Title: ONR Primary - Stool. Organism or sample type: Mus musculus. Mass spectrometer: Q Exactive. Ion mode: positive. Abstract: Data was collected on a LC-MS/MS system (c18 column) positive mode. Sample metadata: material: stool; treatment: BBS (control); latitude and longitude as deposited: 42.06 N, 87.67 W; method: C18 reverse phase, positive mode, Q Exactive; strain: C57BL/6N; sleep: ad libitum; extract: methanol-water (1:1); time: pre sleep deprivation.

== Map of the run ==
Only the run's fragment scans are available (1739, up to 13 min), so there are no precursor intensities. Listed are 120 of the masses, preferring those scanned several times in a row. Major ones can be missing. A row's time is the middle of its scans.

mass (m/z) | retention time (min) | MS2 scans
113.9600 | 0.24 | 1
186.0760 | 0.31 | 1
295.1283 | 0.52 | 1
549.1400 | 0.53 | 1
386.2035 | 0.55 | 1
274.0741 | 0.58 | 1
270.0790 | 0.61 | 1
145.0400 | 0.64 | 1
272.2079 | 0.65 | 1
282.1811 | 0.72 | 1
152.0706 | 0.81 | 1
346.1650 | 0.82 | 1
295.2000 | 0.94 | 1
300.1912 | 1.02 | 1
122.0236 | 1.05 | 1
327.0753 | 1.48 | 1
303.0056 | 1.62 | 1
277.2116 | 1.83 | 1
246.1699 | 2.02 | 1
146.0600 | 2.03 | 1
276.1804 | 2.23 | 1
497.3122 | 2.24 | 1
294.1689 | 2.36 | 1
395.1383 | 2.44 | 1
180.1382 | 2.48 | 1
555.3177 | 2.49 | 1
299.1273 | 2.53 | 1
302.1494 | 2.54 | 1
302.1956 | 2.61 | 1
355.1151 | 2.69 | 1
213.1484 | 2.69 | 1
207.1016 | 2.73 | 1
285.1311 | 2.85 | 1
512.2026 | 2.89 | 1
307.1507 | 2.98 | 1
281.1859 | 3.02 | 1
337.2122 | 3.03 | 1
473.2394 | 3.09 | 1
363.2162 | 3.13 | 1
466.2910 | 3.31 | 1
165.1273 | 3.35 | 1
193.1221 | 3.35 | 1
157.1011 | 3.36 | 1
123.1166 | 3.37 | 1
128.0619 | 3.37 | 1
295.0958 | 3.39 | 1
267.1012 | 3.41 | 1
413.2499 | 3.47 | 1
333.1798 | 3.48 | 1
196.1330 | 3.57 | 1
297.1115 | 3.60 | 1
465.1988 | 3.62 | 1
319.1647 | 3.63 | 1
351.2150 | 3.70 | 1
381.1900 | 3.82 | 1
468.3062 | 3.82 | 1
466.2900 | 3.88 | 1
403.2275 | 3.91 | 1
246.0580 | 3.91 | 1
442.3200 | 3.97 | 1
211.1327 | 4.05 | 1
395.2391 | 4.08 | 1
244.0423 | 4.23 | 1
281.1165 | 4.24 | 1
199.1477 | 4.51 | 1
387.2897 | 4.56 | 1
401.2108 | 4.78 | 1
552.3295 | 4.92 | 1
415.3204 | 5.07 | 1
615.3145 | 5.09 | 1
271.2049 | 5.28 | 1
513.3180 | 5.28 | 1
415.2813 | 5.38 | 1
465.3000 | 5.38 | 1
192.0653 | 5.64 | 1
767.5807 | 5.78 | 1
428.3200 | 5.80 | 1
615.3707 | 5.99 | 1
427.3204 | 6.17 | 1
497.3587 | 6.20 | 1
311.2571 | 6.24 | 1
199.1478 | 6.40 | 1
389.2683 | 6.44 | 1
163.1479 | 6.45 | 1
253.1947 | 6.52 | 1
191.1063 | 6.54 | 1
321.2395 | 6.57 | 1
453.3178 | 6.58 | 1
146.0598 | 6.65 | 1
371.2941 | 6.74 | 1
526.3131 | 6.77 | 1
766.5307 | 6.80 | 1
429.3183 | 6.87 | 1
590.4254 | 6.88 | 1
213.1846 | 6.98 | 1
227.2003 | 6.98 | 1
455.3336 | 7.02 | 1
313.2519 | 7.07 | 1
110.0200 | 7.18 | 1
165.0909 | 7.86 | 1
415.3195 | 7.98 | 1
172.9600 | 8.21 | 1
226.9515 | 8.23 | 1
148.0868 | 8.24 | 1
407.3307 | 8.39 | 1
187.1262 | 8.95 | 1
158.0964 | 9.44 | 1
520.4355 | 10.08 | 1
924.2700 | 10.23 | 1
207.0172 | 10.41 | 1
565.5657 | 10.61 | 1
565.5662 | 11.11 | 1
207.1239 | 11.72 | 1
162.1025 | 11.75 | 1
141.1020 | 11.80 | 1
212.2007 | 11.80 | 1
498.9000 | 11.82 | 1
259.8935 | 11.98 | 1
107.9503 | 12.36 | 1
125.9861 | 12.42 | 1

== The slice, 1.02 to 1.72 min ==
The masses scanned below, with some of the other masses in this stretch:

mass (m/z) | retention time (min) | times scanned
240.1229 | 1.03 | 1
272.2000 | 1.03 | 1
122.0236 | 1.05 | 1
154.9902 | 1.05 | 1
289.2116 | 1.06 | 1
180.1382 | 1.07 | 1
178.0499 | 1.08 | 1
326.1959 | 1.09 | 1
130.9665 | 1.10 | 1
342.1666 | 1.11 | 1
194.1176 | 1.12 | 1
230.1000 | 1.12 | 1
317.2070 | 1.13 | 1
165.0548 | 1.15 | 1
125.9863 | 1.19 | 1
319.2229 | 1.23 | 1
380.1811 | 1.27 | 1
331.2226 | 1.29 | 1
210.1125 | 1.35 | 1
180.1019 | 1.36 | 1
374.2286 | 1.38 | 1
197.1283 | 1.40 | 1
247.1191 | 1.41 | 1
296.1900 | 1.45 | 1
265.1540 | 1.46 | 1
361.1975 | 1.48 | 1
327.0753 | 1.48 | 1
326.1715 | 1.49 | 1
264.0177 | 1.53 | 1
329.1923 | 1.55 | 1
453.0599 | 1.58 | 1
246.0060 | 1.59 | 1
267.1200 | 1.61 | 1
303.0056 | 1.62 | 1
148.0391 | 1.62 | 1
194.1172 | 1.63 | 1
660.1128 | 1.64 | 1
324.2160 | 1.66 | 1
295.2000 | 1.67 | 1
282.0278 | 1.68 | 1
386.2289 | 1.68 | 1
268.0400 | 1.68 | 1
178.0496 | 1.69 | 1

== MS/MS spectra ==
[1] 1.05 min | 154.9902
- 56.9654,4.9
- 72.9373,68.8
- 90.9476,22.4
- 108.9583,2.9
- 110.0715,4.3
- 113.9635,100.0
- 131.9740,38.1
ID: Reads as inorganic or metal-containing ion.

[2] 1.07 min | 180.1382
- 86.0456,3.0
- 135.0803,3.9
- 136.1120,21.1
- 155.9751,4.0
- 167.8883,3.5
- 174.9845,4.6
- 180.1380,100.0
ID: The ion is C11H18NO+. This scan alone may not settle the call.
Annotated peaks:
- 135.0803: C9H11O+ (C2H7N lost)
- 136.1120: C9H14N+ (C2H4O lost)
- 180.1380: C11H18NO+ (precursor)

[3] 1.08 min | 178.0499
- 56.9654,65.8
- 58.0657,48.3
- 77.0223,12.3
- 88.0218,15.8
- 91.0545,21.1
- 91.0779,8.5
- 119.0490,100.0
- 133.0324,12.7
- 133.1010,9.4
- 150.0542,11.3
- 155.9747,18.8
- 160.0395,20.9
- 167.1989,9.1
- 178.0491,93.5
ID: Ion formula probably C9H8NO3+. The call may need more than this one scan.

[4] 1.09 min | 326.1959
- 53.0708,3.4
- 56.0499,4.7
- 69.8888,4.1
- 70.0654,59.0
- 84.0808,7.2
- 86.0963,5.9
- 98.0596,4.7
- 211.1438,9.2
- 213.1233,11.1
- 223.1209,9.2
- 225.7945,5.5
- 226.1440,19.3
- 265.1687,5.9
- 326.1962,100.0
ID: Tentative formulas, best first: C17H28NO5+, score 0.68. Under C17H28NO5+: assigned ions: 226.1440 C12H20NO3+, 98.0596 C5H8NO+, 86.0963 C5H12N+, 84.0808 C5H10N+, 70.0654 C4H8N+, 56.0499 C3H6N+. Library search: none.

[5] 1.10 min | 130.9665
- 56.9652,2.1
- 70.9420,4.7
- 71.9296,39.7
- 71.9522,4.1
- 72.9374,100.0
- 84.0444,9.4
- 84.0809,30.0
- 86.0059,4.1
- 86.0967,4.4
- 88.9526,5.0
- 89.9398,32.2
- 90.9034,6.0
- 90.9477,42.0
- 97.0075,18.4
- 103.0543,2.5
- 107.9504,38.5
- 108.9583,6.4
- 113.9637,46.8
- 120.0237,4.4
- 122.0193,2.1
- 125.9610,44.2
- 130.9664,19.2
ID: Reads as inorganic or metal-containing ion.

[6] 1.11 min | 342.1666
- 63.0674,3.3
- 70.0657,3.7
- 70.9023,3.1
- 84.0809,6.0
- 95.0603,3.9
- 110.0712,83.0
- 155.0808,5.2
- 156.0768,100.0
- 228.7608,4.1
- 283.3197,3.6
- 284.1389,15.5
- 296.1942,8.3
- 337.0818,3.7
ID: Ion formula probably C15H24N3O6+. This scan alone may not settle the call.
Annotated peaks:
- 84.0809: C5H10N+
- 110.0712: C5H8N3+
- 155.0808: C7H11N2O2+
- 156.0768: C6H10N3O2+

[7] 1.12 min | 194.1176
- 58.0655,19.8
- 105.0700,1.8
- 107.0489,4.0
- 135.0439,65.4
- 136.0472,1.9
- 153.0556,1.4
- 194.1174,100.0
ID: [M]+ of C11H16NO2; a weak lead is (4-carboxyphenyl)methyl-trimethylazanium, C[N+](C)(C)Cc1ccc(C(=O)O)cc1 or something close to it.
Annotated peaks:
- 58.0655: C3H8N+
- 107.0489: C7H7O+ (C4H9NO lost)
- 135.0439: C8H7O2+ (C3H9N lost)
- 194.1174: C11H16NO2+ (precursor)
Candidates for C11H16NO2 [M]+, with the chance of each:
- (4-carboxyphenyl)methyl-trimethylazanium, C[N+](C)(C)Cc1ccc(C(=O)O)cc1: 0.50
- (3-carboxyphenyl)methyl-trimethylazanium, C[N+](C)(C)Cc1cccc(C(=O)O)c1: 0.06
- other: 0.44

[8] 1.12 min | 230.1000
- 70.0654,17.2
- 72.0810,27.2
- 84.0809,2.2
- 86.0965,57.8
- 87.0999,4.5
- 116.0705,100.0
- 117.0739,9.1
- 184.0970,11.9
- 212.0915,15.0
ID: Ion formula probably C13H13N2O2+. The selected precursor is its M+1 isotope peak.

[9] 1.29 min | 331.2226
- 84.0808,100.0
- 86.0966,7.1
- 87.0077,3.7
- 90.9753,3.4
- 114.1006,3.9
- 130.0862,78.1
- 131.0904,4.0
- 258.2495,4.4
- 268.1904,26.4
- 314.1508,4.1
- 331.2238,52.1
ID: Likely formula C16H30N2O5 ([M+H]+, ion C16H31N2O5+). Likely class: Carboxylic acids and derivatives.
Annotated peaks:
- 84.0808: C5H10N+
- 86.0966: C5H12N+
- 130.0862: C6H12NO2+
- 268.1904: C15H26NO3+ (CH5NO2 lost)
- 331.2238: C16H31N2O5+ (precursor)
Candidates for C16H30N2O5 [M+H]+, with the chance of each:
- NC(CCCCNC(=O)CCCCCCCCC(=O)O)C(=O)O (in silico): 0.12
- NCCCCC(NC(=O)CCCCCCCCC(=O)O)C(=O)O (in silico): 0.07
- other: 0.81

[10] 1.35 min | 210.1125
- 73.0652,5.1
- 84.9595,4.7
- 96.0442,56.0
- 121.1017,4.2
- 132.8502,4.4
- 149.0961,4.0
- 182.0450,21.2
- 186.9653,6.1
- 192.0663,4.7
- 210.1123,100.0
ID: The ion is C11H16NO3+.
Annotated peaks:
- 73.0652: C4H9O+
- 96.0442: C5H6NO+
- 121.1017: C9H13+ (C2H3NO3 lost)
- 149.0961: C10H13O+ (CH3NO2 lost)
- 210.1123: C11H16NO3+ (precursor)

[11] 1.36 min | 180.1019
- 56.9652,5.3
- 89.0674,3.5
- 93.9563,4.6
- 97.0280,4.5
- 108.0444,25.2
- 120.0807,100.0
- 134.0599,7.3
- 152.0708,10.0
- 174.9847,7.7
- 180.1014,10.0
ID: Likely formula C10H13NO2 ([M+H]+, ion C10H14NO2+).
Annotated peaks:
- 97.0280: C5H5O2+ (C5H9N lost)
- 108.0444: C6H6NO+ (C4H8O lost)
- 120.0807: C8H10N+ (C2H4O2 lost)
- 134.0599: C8H8NO+ (C2H6O lost)
- 152.0708: C8H10NO2+ (C2H4 lost)
- 180.1014: C10H14NO2+ (precursor)
Candidates for C10H13NO2 [M+H]+, with the chance of each:
- N-[4-(2-hydroxyethyl)phenyl]acetamide, CC(=O)Nc1ccc(CCO)cc1: 0.06
- Methyl l-phenylalaninate, COC(=O)C(N)Cc1ccccc1: 0.04
- other: 0.90

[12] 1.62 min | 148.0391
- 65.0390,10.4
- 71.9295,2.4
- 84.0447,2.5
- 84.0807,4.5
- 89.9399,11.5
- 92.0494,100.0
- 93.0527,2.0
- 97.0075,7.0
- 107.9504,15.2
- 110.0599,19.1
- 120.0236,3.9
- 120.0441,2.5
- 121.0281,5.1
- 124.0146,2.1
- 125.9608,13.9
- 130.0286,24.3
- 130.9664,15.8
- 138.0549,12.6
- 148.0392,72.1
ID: The ion is C8H6NO2+.
Annotated peaks:
- 65.0390: C5H5+ (C3HNO2 lost)
- 92.0494: C6H6N+ (C2O2 lost)
- 121.0281: C7H5O2+ (HCN lost)
- 148.0392: C8H6NO2+ (precursor)
Candidates for C8H7NO3 [M+H-H2O]+, with the chance of each:
- Formylanthranilic acid, O=CNc1ccccc1C(=O)O: 0.24
- Isatinic acid, Nc1ccccc1C(=O)C(=O)O: 0.03
- other: 0.73

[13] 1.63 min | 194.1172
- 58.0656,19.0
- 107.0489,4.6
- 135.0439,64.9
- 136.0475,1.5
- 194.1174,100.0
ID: Likely formula C11H16NO2 ([M]+, ion C11H16NO2+).
Annotated peaks:
- 58.0656: C3H8N+
- 107.0489: C7H7O+ (C4H9NO lost)
- 135.0439: C8H7O2+ (C3H9N lost)
- 194.1174: C11H16NO2+ (precursor)
Candidates for C11H16NO2 [M]+, with the chance of each:
- (4-carboxyphenyl)methyl-trimethylazanium, C[N+](C)(C)Cc1ccc(C(=O)O)cc1: 0.50
- (3-carboxyphenyl)methyl-trimethylazanium, C[N+](C)(C)Cc1cccc(C(=O)O)c1: 0.06
- other: 0.44

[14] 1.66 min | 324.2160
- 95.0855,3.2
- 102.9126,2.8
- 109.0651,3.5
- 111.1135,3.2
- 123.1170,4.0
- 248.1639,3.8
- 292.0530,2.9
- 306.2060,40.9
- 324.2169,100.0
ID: The ion is C18H30NO4+.
Annotated peaks:
- 95.0855: C7H11+
- 109.0651: C7H9O+
- 123.1170: C9H15+
- 248.1639: C15H22NO2+ (C3H8O2 lost)
- 306.2060: C18H28NO3+ (H2O lost)
- 324.2169: C18H30NO4+ (precursor)
Candidates for C18H29NO4 [M+H]+, with the chance of each:
- CCCCCC(O)C=CCN(C)CC(O)c1ccc(O)c(O)c1: 0.12
- CC1CCC2C(C)C(=O)N(CCO)C3CC4(C)CCC1C23OO4: 0.05
- CC12CCC(O)C=C1CC(O)C1C2NCC2(C)C(O)C(O)CC12: 0.05
- other: 0.78

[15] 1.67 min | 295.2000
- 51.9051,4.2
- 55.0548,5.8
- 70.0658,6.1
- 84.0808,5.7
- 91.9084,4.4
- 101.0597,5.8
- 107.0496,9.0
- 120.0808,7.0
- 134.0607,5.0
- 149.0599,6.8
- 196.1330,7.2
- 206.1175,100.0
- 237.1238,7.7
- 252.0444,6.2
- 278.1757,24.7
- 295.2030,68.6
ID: Ion formula probably C16H27N2O3+. This scan alone may not settle the call.
Annotated peaks:
- 55.0548: C4H7+
- 70.0658: C4H8N+
- 84.0808: C5H10N+
- 101.0597: C5H9O2+
- 107.0496: C7H7O+
- 120.0808: C8H10N+
- 134.0607: C8H8NO+
- 149.0599: C9H9O2+
- 196.1330: C11H18NO2+ (C5H9NO lost)
- 206.1175: C12H16NO2+ (C4H11NO lost)
- 237.1238: C12H17N2O3+ (C4H10 lost)
- 278.1757: C16H24NO3+ (NH3 lost)
- 295.2030: C16H27N2O3+ (precursor)

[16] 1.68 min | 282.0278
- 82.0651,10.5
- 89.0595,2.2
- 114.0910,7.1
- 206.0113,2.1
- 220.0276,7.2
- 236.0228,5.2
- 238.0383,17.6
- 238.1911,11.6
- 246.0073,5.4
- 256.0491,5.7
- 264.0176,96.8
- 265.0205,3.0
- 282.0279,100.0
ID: Losses from the precursor: H2O to 264.0176, CO2 to 238.0383. Tentative formulas, best first: C8H12NO8S+, score 0.79. The first would be C8H11NO8S as [M+H]+. Under C8H12NO8S+: assigned ions: 264.0176 C8H10NO7S+, 246.0073 C8H8NO6S+, 238.0383 C7H12NO6S+, 236.0228 C7H10NO6S+, 220.0276 C7H10NO5S+, 114.0910 C6H12NO+, 82.0651 C5H8N+. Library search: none.

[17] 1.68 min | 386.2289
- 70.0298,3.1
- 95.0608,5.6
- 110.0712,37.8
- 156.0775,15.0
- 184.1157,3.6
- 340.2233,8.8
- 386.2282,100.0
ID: Ion formula probably C18H32N3O6+. Likely class: Carboxylic acids and derivatives.
Annotated peaks:
- 95.0608: C5H7N2+
- 110.0712: C5H8N3+
- 340.2233: C17H30N3O4+ (CH2O2 lost)
- 386.2282: C18H32N3O6+ (precursor)

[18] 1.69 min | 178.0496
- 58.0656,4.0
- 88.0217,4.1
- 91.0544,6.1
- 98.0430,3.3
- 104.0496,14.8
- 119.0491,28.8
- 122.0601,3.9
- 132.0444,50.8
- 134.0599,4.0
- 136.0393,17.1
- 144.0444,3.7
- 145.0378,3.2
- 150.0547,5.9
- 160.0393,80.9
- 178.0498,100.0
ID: The ion is C9H8NO3+.
Annotated peaks:
- 91.0544: C7H7+ (C2HNO3 lost)
- 104.0496: C7H6N+ (C2H2O3 lost)
- 119.0491: C8H7O+ (CHNO2 lost)
- 122.0601: C7H8NO+ (C2O2 lost)
- 132.0444: C8H6NO+ (CH2O2 lost)
- 134.0599: C8H8NO+ (CO2 lost)
- 136.0393: C7H6NO2+ (C2H2O lost)
- 150.0547: C8H8NO2+ (CO lost)
- 160.0393: C9H6NO2+ (H2O lost)
- 178.0498: C9H8NO3+ (precursor)

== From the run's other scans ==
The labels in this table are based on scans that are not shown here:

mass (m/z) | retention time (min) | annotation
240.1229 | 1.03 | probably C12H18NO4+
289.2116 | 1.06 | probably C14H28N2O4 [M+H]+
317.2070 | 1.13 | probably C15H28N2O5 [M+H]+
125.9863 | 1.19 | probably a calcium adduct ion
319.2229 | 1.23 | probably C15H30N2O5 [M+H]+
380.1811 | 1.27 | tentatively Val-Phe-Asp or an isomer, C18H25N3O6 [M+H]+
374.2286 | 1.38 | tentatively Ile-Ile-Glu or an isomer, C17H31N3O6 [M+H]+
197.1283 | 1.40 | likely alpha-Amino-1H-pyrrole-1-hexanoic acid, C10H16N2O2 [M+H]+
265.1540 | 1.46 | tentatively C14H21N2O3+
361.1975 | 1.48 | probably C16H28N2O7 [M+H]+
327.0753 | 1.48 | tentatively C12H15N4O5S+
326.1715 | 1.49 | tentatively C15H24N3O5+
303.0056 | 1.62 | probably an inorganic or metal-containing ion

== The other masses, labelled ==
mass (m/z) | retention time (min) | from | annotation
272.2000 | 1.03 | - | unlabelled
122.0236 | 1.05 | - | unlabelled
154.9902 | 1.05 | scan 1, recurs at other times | probably an inorganic or metal-containing ion (perhaps background, or a peak's tail)
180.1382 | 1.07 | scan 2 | probably C11H18NO+
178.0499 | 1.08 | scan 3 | tentatively C9H8NO3+
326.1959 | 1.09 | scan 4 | unlabelled
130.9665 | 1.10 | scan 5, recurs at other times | probably an inorganic or metal-containing ion (perhaps background, or a peak's tail)
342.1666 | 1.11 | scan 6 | tentatively C15H24N3O6+
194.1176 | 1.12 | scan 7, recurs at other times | tentatively (4-carboxyphenyl)methyl-trimethylazanium or an isomer, C11H16NO2 [M]+, usually a lab contaminant (perhaps background, or a peak's tail)
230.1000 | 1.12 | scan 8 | perhaps an isotope peak of C13H13N2O2+
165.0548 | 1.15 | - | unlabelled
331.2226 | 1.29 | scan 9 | probably C16H30N2O5 [M+H]+
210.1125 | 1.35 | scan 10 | C11H16NO3+
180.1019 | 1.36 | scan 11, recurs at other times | probably C10H13NO2 [M+H]+ (perhaps background, or a peak's tail)
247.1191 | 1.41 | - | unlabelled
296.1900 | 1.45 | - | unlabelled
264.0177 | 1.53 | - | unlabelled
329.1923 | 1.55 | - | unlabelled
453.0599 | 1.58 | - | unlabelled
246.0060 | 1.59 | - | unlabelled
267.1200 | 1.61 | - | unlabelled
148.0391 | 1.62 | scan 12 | C8H6NO2+
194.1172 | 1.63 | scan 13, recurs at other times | probably C11H16NO2 [M]+ (perhaps background, or a peak's tail)
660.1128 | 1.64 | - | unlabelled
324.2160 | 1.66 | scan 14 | C18H30NO4+
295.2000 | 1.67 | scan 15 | tentatively C16H27N2O3+
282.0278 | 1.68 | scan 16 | unlabelled
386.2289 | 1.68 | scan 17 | tentatively C18H32N3O6+
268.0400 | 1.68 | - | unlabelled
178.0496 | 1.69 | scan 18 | C9H8NO3+